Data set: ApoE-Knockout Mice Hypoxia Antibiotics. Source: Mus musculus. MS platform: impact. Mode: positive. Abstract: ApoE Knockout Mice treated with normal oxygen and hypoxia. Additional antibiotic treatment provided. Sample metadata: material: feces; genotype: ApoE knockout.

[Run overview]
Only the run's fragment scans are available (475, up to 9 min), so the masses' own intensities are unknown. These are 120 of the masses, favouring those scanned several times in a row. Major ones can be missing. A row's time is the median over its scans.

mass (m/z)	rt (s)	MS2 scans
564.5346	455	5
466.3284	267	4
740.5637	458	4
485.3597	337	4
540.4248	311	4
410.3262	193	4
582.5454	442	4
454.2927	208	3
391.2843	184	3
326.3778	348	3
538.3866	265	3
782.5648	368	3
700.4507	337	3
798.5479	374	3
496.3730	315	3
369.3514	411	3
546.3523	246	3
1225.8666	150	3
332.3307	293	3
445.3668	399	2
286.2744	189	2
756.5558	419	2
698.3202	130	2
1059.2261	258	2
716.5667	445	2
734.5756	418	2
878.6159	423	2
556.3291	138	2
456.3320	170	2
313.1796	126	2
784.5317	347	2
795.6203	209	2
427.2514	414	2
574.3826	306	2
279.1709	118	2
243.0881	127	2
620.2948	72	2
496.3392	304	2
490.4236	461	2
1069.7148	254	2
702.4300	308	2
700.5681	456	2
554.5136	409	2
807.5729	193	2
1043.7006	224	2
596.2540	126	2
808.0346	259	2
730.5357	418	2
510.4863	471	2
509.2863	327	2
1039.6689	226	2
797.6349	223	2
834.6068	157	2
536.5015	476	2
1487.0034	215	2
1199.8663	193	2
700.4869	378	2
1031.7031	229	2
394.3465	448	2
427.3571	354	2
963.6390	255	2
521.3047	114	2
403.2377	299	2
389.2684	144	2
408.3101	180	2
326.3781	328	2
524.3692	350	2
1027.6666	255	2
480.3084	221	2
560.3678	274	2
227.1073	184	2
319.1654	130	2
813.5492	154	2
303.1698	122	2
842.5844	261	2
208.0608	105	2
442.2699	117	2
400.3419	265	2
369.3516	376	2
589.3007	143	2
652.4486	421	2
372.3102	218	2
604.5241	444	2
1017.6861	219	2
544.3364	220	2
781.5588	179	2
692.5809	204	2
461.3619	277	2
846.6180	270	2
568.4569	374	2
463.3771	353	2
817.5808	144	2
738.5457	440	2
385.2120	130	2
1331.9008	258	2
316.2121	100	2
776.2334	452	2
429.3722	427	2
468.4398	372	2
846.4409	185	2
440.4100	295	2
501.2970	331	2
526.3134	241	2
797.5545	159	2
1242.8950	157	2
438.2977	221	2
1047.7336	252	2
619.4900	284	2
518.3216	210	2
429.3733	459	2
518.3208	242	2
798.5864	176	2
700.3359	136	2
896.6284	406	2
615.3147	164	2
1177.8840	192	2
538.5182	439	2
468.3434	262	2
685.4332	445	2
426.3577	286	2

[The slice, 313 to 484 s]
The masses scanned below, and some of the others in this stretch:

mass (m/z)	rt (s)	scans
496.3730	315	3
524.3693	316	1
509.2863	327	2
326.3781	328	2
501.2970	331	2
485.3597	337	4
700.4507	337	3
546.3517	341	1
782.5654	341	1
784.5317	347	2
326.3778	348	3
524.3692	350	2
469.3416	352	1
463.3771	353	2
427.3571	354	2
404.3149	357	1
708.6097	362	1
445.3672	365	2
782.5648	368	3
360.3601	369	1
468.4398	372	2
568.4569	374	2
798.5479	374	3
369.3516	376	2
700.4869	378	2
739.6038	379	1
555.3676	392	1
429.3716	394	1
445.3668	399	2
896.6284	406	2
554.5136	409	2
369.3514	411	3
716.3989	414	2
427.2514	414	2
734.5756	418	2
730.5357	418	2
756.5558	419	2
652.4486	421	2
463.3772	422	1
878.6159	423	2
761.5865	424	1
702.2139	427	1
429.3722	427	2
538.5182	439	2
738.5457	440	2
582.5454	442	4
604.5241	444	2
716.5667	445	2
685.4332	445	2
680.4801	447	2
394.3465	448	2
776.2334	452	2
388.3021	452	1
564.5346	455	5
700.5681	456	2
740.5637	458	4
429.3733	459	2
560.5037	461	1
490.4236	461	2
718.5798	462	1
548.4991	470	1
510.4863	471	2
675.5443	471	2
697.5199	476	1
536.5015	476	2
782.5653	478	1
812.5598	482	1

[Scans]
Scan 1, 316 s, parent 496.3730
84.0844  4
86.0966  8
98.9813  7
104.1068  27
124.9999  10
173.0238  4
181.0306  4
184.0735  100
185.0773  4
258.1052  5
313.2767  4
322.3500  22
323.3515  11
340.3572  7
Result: C25H55NO6P+; most likely C25H54NO6P as [M+H]+. No structure assigned. Likely class: Glycerophospholipids. A better scan would help confirm this.
Structure candidates for C25H54NO6P [M+H]+, most likely first: 21% 1-O-Hexadecyl-2-O-methyl-rac-glycero-3-phosphocholine, CCCCCCCCCCCCCCCCOCC(COP(=O)([O-])OCC[N+](C)(C)C)OC | 5% 1-O-hexadecyl-2-C-methyl-3-phosphatidylcholine, CCCCCCCCCCCCCCCCOCC(C)(O)COP(=O)([O-])OCC[N+](C)(C)C | 74% something else
Assigned peaks: 86.0966: C5H12N+ | 104.1068: C5H14NO+ | 124.9999: C2H6O4P+ | 184.0735: C5H15NO4P+ | 340.3572: C22H46NO+

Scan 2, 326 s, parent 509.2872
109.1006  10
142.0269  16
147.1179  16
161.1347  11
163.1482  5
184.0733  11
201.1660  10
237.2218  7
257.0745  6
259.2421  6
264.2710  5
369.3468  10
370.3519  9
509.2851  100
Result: Low-mass fragments fit 163.1482 C12H19+, 147.1179 C11H15+, 109.1006 C8H13+. No formula scored well. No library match.

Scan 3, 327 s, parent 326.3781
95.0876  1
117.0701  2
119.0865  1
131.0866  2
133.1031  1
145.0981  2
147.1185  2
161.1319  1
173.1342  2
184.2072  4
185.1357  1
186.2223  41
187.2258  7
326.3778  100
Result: Tentatively Didecyl-dimethylammonium, CCCCCCCCCC[N+](C)(C)CCCCCCCCCC or a related isomer (C22H48N, [M]+). Likely class: Organonitrogen compounds.
Assigned peaks: 184.2072: C12H26N+ | 186.2223: C12H28N+ | 326.3778: C22H48N+ (precursor)

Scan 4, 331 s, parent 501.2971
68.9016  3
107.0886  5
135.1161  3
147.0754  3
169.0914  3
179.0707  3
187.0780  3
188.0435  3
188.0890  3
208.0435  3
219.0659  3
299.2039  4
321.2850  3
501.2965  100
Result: Best ion formula, uncertain: C31H42NaO4+. Another ion of the same compound would help confirm this.

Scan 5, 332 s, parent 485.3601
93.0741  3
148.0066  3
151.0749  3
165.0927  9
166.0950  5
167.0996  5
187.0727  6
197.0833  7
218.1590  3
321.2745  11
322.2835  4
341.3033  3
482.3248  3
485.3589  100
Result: Best ion formula, uncertain: C29H50NaO4+. Another ion of the same compound would help confirm this.

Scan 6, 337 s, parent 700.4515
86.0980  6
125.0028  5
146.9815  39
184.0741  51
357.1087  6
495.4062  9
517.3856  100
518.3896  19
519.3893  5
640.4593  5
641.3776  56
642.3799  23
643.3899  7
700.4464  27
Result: C35H68NNaO9P+; most likely C35H68NO9P as [M+Na]+. No structure assigned. Likely class: Glycerophospholipids.
Assigned peaks: 146.9815: C2H5NaO4P+ | 517.3856: C30H54NaO5+ | 640.4593: C32H67NO9P+ loss of C3HNa | 641.3776: C32H59NaO9P+ loss of C3H9N | 700.4464: C35H68NNaO9P+ (precursor)

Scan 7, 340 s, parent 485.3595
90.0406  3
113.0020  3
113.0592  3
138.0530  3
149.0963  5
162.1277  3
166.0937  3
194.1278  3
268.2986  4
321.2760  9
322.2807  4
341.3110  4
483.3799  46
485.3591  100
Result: Best ion formula, uncertain: C29H50NaO4+. Another ion of the same compound would help confirm this.

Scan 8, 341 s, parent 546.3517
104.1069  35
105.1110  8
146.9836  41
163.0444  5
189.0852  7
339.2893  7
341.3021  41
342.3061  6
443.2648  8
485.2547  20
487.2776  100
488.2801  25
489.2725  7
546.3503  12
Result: Ion formula C26H54NNaO7P+; adduct and structure open. Another ion of the same compound would help confirm this.

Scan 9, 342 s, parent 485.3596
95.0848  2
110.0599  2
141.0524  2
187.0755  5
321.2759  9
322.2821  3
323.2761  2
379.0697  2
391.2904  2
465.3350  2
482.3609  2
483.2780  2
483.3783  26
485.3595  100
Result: Best ion formula, uncertain: C29H50NaO4+. Another ion of the same compound would help confirm this.

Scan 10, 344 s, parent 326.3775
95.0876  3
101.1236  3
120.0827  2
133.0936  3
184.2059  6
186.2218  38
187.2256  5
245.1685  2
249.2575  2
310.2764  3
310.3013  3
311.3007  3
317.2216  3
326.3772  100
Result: [M]+ of C22H48N; probably Didecyl-dimethylammonium, CCCCCCCCCC[N+](C)(C)CCCCCCCCCC or a near isomer. Likely class: Organonitrogen compounds.
Structure candidates for C22H48N [M]+, most likely first: 34% Didecyl-dimethylammonium, CCCCCCCCCC[N+](C)(C)CCCCCCCCCC | 66% something else
Assigned peaks: 184.2059: C12H26N+ | 186.2218: C12H28N+ | 326.3772: C22H48N+ (precursor)

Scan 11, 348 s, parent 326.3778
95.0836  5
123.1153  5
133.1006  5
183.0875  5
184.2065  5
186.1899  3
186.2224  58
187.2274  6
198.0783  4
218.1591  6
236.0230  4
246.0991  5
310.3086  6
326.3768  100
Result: [M]+ of C22H48N; probably Didecyl-dimethylammonium, CCCCCCCCCC[N+](C)(C)CCCCCCCCCC or a near isomer. Likely class: Organonitrogen compounds.
Structure candidates for C22H48N [M]+, most likely first: 41% Didecyl-dimethylammonium, CCCCCCCCCC[N+](C)(C)CCCCCCCCCC | 59% something else
Assigned peaks: 184.2065: C12H26N+ | 186.2224: C12H28N+ | 326.3768: C22H48N+ (precursor)

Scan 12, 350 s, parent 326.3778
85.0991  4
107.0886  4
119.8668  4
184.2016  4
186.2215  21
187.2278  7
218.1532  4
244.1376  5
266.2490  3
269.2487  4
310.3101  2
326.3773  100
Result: Tentatively Didecyl-dimethylammonium, CCCCCCCCCC[N+](C)(C)CCCCCCCCCC or a related isomer (C22H48N, [M]+).

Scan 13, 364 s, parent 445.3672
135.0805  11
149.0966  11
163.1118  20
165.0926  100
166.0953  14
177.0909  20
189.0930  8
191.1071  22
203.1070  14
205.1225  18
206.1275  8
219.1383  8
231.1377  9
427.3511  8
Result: Ion formula C29H49O3+; adduct and structure open. Likely class: Prenol lipids.
Assigned peaks: 135.0805: C9H11O+ | 149.0966: C10H13O+ | 163.1118: C11H15O+ | 177.0909: C11H13O2+ | 191.1071: C12H15O2+ | 203.1070: C13H15O2+ | 205.1225: C13H17O2+ | 219.1383: C14H19O2+ | 231.1377: C15H19O2+

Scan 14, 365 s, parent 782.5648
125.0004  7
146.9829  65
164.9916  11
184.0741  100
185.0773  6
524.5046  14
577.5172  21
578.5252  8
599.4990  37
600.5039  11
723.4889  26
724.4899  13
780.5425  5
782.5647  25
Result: Best ion formula, uncertain: C42H82NNaO8P+.
Assigned peaks: 146.9829: C2H5NaO4P+ | 524.5046: C33H66NO3+ | 782.5647: C42H82NNaO8P+ (precursor)

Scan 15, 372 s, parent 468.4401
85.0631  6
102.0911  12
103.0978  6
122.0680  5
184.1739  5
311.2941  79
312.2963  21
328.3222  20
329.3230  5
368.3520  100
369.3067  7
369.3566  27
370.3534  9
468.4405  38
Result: [M+H]+ of C29H57NO3; probably CCCCCCCCCCCCCCCCCC(=O)OCCN1C(C)(C)CC(O)CC1(C)C or a near isomer. Likely class: Fatty Acyls. A better scan would help confirm this.
Assigned peaks: 102.0911: C5H12NO+ | 311.2941: C20H39O2+ | 328.3222: C20H42NO2+ | 368.3520: C23H46NO2+ | 468.4405: C29H58NO3+ (precursor)

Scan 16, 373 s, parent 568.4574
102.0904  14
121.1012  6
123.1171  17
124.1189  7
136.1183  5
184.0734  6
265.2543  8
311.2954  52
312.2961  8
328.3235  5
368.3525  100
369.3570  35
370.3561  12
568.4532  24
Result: C33H62NO6+; most likely C33H61NO6 as [M+H]+. No structure assigned.
Structure candidates for C33H61NO6 [M+H]+, most likely first: 22% CCCCCCCCCCCCCCCCCC(=O)OCCN1C(C)(C)CC(OC(=O)CCC(=O)O)CC1(C)C (in silico) | 78% something else
Assigned peaks: 121.1012: C9H13+ | 123.1171: C9H15+ | 265.2543: C18H33O+ | 311.2954: C20H39O2+ | 328.3235: C20H42NO2+ | 368.3525: C23H46NO2+ | 568.4532: C33H62NO6+ (precursor)

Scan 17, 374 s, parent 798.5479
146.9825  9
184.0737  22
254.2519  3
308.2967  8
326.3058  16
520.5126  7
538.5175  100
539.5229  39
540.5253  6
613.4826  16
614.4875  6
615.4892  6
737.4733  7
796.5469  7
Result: C40H81NO12P+; most likely C40H80NO12P as [M+H]+. No structure assigned. Likely class: Sphingolipids.
Assigned peaks: 184.0737: C5H15NO4P+ | 308.2967: C20H38NO+ | 326.3058: C20H40NO2+ | 520.5126: C34H66NO2+ | 538.5175: C34H68NO3+ | 615.4892: C39H68O3P+

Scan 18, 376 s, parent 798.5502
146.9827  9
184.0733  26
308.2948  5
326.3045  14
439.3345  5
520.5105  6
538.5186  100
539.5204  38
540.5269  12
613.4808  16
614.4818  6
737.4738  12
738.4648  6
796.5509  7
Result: C40H81NO12P+; most likely C40H80NO12P as [M+H]+. No structure assigned. Likely class: Sphingolipids.
Assigned peaks: 184.0733: C5H15NO4P+ | 308.2948: C20H38NO+ | 326.3045: C20H40NO2+ | 520.5105: C34H66NO2+ | 538.5186: C34H68NO3+

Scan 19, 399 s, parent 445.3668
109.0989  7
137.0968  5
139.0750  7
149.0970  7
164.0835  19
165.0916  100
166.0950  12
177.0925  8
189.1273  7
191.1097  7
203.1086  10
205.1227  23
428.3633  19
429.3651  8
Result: C29H49O3+; most likely C29H48O3 as [M+H]+. No structure assigned. Likely class: Prenol lipids.
Structure candidates for C29H48O3 [M+H]+, most likely first: 17% Cc1c(C)c2c(c(C)c1O)CC(=O)C(C)(CCCC(C)CCCC(C)CCCC(C)C)O2 | 6% Cc1c(C)c2c(c(C)c1O)CCC(C)(CCCC(C)CCCC(C)CCCC1(C)CO1)O2 (in silico) | 77% something else
Assigned peaks: 137.0968: C9H13O+ | 139.0750: C8H11O2+ | 149.0970: C10H13O+ | 164.0835: C10H12O2+• | 165.0916: C10H13O2+ | 177.0925: C11H13O2+ | 189.1273: C13H17O+ | 205.1227: C13H17O2+ | 428.3633: C29H48O2+•

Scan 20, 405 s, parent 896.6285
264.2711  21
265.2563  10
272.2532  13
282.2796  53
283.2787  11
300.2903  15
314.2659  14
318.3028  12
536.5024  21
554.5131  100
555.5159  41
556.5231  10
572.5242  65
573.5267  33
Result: Neutral losses: C12H20O10 to 572.5242. No formula scored well. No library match.

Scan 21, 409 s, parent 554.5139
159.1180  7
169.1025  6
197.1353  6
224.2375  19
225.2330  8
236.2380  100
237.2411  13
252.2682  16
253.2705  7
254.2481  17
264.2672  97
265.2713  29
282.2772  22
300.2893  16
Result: Tentatively the lipid Cer 34:1;O3 (C34H67NO4, [M+H]+).
Assigned peaks: 159.1180: C12H15+ | 169.1025: C13H13+ | 224.2375: C15H30N+ | 236.2380: C16H30N+ | 252.2682: C17H34N+ | 254.2481: C16H32NO+ | 300.2893: C18H38NO2+

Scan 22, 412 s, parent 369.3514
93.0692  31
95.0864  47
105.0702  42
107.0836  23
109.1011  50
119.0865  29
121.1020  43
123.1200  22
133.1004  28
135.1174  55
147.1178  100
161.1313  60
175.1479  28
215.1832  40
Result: C27H45+; most likely C27H48O2 as [M+H-2H2O]+. No structure assigned. Likely class: Steroids and steroid derivatives.
Structure candidates for C27H48O2 [M+H-2H2O]+, most likely first: 13% 5-beta-cholestan-3-beta,6-beta-diol, CC(C)CCCC(C)C1CCC2C3CC(O)C4CC(O)CCC4(C)C3CCC12C | 6% CC(C)CCCC(C)C1CCC2C3CCC4CC(O)CC(O)C4(C)C3CCC12C | 5% 5beta-cholestane-3alpha,7alpha-diol, CC(C)CCCC(C)C1CCC2C3C(O)CC4CC(O)CCC4(C)C3CCC12C | 5% 5alpha-Hydroxycholesterol, CC(C)CCCC(C)C1CCC2C3CCC4(O)CC(O)CCC4(C)C3CCC12C | 71% something else
Assigned peaks: 93.0692: C7H9+ | 95.0864: C7H11+ | 105.0702: C8H9+ | 109.1011: C8H13+ | 119.0865: C9H11+ | 121.1020: C9H13+ | 135.1174: C10H15+ | 147.1178: C11H15+ | 175.1479: C13H19+

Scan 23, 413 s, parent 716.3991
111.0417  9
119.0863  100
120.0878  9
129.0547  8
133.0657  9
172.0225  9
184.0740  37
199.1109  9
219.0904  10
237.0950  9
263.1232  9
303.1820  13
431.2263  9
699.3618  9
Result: Low-mass fragments fit 119.0863 C9H11+. No formula scored well. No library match.

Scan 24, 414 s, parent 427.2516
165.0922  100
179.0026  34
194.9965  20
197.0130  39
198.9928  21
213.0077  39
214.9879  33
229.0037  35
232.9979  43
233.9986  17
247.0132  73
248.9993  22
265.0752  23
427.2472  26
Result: Low-mass fragments fit 165.0922 C10H13O2+. No formula scored well. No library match.

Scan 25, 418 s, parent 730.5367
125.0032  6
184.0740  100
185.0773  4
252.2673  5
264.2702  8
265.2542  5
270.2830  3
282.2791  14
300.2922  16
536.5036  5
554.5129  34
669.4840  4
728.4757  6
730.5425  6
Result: Tentatively the lipid PC 32:2 (C40H76NO8P, [M+H]+). A better scan would help confirm this.
Assigned peaks: 184.0740: C5H15NO4P+ | 264.2702: C18H34N+ | 265.2542: C18H33O+ | 282.2791: C18H36NO+ | 300.2922: C18H38NO2+ | 536.5036: C34H66NO3+ | 554.5129: C34H68NO4+ | 730.5425: C40H77NO8P+ (precursor)

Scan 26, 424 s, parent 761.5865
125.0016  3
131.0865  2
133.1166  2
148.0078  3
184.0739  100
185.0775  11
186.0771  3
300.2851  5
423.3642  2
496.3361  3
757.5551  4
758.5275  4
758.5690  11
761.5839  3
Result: Tentatively the lipid PC 34:1 (C42H82NO8P, [M+H]+). The selected precursor is its M+1 isotope peak.

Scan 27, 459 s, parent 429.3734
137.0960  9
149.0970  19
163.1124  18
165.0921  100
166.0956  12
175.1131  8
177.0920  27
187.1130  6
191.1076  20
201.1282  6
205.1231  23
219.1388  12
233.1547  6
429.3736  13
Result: Ion formula C29H49O2+; adduct and structure open. Likely class: Prenol lipids.
Structure candidates, most likely first: 12% Cc1c(C)c2c(c(C)c1O)C=CC(C)(CCCC(C)CCCC(C)CCCC(C)C)O2 as [M+H]+ | 9% Tocopherylquinone, CC1=C(C)C(=O)C(CCC(C)(O)CCCC(C)CCCC(C)CCCC(C)C)=C(C)C1=O as [M+H-H2O]+ | 4% Cc1c(C)c2c(c(C)c1O)CCC(C)(CCCC(C)CCCC(C)CCCC(C)(C)O)O2 as [M+H-H2O]+ | 3% 13-hydroxy-alpha-tocopherol, Cc1c(C)c2c(c(C)c1O)CCC(C)(CCCC(C)CCCC(C)CCCC(C)CO)O2 as [M+H-H2O]+ | 72% something else
Assigned peaks: 137.0960: C9H13O+ | 149.0970: C10H13O+ | 163.1124: C11H15O+ | 165.0921: C10H13O2+ | 175.1131: C12H15O+ | 177.0920: C11H13O2+ | 187.1130: C13H15O+ | 191.1076: C12H15O2+ | 201.1282: C14H17O+ | 205.1231: C13H17O2+ | 219.1388: C14H19O2+ | 233.1547: C15H21O2+ | 429.3736: C29H49O2+ (precursor)

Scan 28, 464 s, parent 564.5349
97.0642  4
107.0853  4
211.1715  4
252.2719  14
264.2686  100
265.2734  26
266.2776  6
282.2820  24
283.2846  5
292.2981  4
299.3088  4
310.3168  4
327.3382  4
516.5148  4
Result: Level 3: Cer 18:1;O2/18:1 | C36H69NO3 | [M+H]+.
Assigned peaks: 107.0853: C8H11+ | 264.2686: C18H34N+

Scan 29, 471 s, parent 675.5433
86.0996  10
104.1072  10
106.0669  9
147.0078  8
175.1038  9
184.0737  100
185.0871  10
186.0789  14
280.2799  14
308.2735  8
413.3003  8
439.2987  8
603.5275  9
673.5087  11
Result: Lipid: SM 32:1;O2 (C37H75N2O6P, [M+H]+).
Assigned peaks: 104.1072: C5H14NO+ | 184.0737: C5H15NO4P+ | 603.5275: C34H72N2O4P+ loss of C3H4O2

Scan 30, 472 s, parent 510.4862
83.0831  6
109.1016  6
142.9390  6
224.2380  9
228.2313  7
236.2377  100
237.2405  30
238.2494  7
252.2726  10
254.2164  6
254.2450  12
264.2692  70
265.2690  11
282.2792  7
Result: ceramide; Cer 32:1;O2; C32H63NO3; [M+H]+. Sum composition; the individual chains are not resolved.
Assigned peaks: 109.1016: C8H13+ | 224.2380: C15H30N+ | 236.2377: C16H30N+ | 264.2692: C18H34N+ | 282.2792: C18H36NO+

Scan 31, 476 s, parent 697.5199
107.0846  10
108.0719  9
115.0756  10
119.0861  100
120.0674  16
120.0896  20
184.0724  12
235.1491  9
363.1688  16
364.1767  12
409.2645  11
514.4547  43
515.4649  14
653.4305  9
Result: Best ion formula, uncertain: C37H75N2NaO6P+. Another ion of the same compound would help confirm this.
Assigned peaks: 115.0756: C6H11O2+ | 119.0861: C9H11+ | 235.1491: C18H19+

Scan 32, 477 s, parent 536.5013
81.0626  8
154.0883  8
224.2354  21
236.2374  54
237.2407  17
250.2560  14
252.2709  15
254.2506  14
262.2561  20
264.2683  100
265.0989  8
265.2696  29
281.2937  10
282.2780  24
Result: Cer 34:2;O2, C34H65NO3, [M+H]+; ceramide by its class-specific fragments.
Assigned peaks: 236.2374: C16H30N+ | 252.2709: C17H34N+ | 264.2683: C18H34N+

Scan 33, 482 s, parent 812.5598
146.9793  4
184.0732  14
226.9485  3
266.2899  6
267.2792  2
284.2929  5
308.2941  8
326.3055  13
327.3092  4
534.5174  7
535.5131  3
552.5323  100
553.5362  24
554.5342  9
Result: Best ion formula, uncertain: C41H83NO12P+.

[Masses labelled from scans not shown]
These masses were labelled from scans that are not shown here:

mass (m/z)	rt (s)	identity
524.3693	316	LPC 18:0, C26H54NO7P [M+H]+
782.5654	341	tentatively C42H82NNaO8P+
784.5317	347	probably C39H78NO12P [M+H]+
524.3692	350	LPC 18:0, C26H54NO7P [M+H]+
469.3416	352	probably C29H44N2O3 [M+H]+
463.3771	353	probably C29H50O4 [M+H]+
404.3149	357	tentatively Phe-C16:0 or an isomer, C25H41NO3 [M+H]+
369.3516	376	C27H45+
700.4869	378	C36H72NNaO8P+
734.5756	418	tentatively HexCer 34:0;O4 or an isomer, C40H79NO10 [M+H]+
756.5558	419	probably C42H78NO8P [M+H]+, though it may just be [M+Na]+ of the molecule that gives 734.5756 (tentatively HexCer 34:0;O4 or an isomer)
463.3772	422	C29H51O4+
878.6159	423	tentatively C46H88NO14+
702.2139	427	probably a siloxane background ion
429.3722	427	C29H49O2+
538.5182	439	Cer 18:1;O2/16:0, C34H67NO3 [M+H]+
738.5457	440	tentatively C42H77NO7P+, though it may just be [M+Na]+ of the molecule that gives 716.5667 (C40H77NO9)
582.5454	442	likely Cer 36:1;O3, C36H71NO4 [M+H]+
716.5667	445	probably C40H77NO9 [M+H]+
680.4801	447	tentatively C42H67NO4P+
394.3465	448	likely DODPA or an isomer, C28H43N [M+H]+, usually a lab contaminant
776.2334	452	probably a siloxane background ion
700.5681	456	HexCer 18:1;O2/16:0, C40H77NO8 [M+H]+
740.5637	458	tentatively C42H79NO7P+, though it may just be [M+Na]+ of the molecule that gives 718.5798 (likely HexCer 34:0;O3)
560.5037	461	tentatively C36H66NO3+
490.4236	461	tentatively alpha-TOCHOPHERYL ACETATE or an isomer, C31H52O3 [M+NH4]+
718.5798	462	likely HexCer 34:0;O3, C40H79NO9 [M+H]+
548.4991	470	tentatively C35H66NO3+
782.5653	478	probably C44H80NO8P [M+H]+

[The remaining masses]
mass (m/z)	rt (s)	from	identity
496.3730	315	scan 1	probably C25H54NO6P [M+H]+
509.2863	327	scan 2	unknown
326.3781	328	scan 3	tentatively Didecyl-dimethylammonium or an isomer, C22H48N [M]+, usually a lab contaminant
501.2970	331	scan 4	tentatively C31H42NaO4+
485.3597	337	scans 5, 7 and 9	tentatively C29H50NaO4+
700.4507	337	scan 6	probably C35H68NO9P [M+Na]+
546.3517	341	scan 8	probably C26H54NNaO7P+
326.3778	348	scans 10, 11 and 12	likely Didecyl-dimethylammonium or an isomer, C22H48N [M]+, usually a lab contaminant
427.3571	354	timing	probably [M+H-2H2O]+ of the molecule that gives 463.3771 (C29H50O4)
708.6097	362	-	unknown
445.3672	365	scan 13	C29H49O3+
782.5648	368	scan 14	tentatively C42H82NNaO8P+
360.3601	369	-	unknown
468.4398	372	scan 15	likely CCCCCCCCCCCCCCCCCC(=O)OCCN1C(C)(C)CC(O)CC1(C)C or an isomer, C29H57NO3 [M+H]+, usually a lab contaminant
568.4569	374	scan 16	probably C33H61NO6 [M+H]+
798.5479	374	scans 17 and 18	probably C40H80NO12P [M+H]+
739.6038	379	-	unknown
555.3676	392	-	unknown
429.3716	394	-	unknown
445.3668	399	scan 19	probably C29H48O3 [M+H]+
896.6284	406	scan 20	unknown
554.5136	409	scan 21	tentatively Cer 34:1;O3, C34H67NO4 [M+H]+
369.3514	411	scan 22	probably C27H48O2 [M+H-2H2O]+
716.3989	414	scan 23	unknown
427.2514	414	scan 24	unknown
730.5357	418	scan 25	tentatively PC 32:2, C40H76NO8P [M+H]+
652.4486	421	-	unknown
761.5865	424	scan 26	perhaps an isotope peak of C42H83NO8P+
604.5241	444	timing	probably [M+Na]+ of the molecule that gives 582.5454 (likely Cer 36:1;O3)
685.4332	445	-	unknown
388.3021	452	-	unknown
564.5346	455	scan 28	Cer 18:1;O2/18:1, C36H69NO3 [M+H]+
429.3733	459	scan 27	C29H49O2+
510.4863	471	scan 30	Cer 32:1;O2, C32H63NO3 [M+H]+
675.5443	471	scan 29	SM 32:1;O2, C37H75N2O6P [M+H]+
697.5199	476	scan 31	tentatively C37H75N2NaO6P+
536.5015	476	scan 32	Cer 34:2;O2, C34H65NO3 [M+H]+
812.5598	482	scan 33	tentatively C41H83NO12P+

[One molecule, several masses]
- At 353 s, 2 masses probably come from one molecule, C29H50O4: 463.3771 [M+H]+ and 427.3571 [M+H-2H2O]+.
- At 442 s, 2 masses probably come from one molecule, likely Cer 36:1;O3 (C36H71NO4): 582.5454 [M+H]+ and 604.5241 [M+Na]+.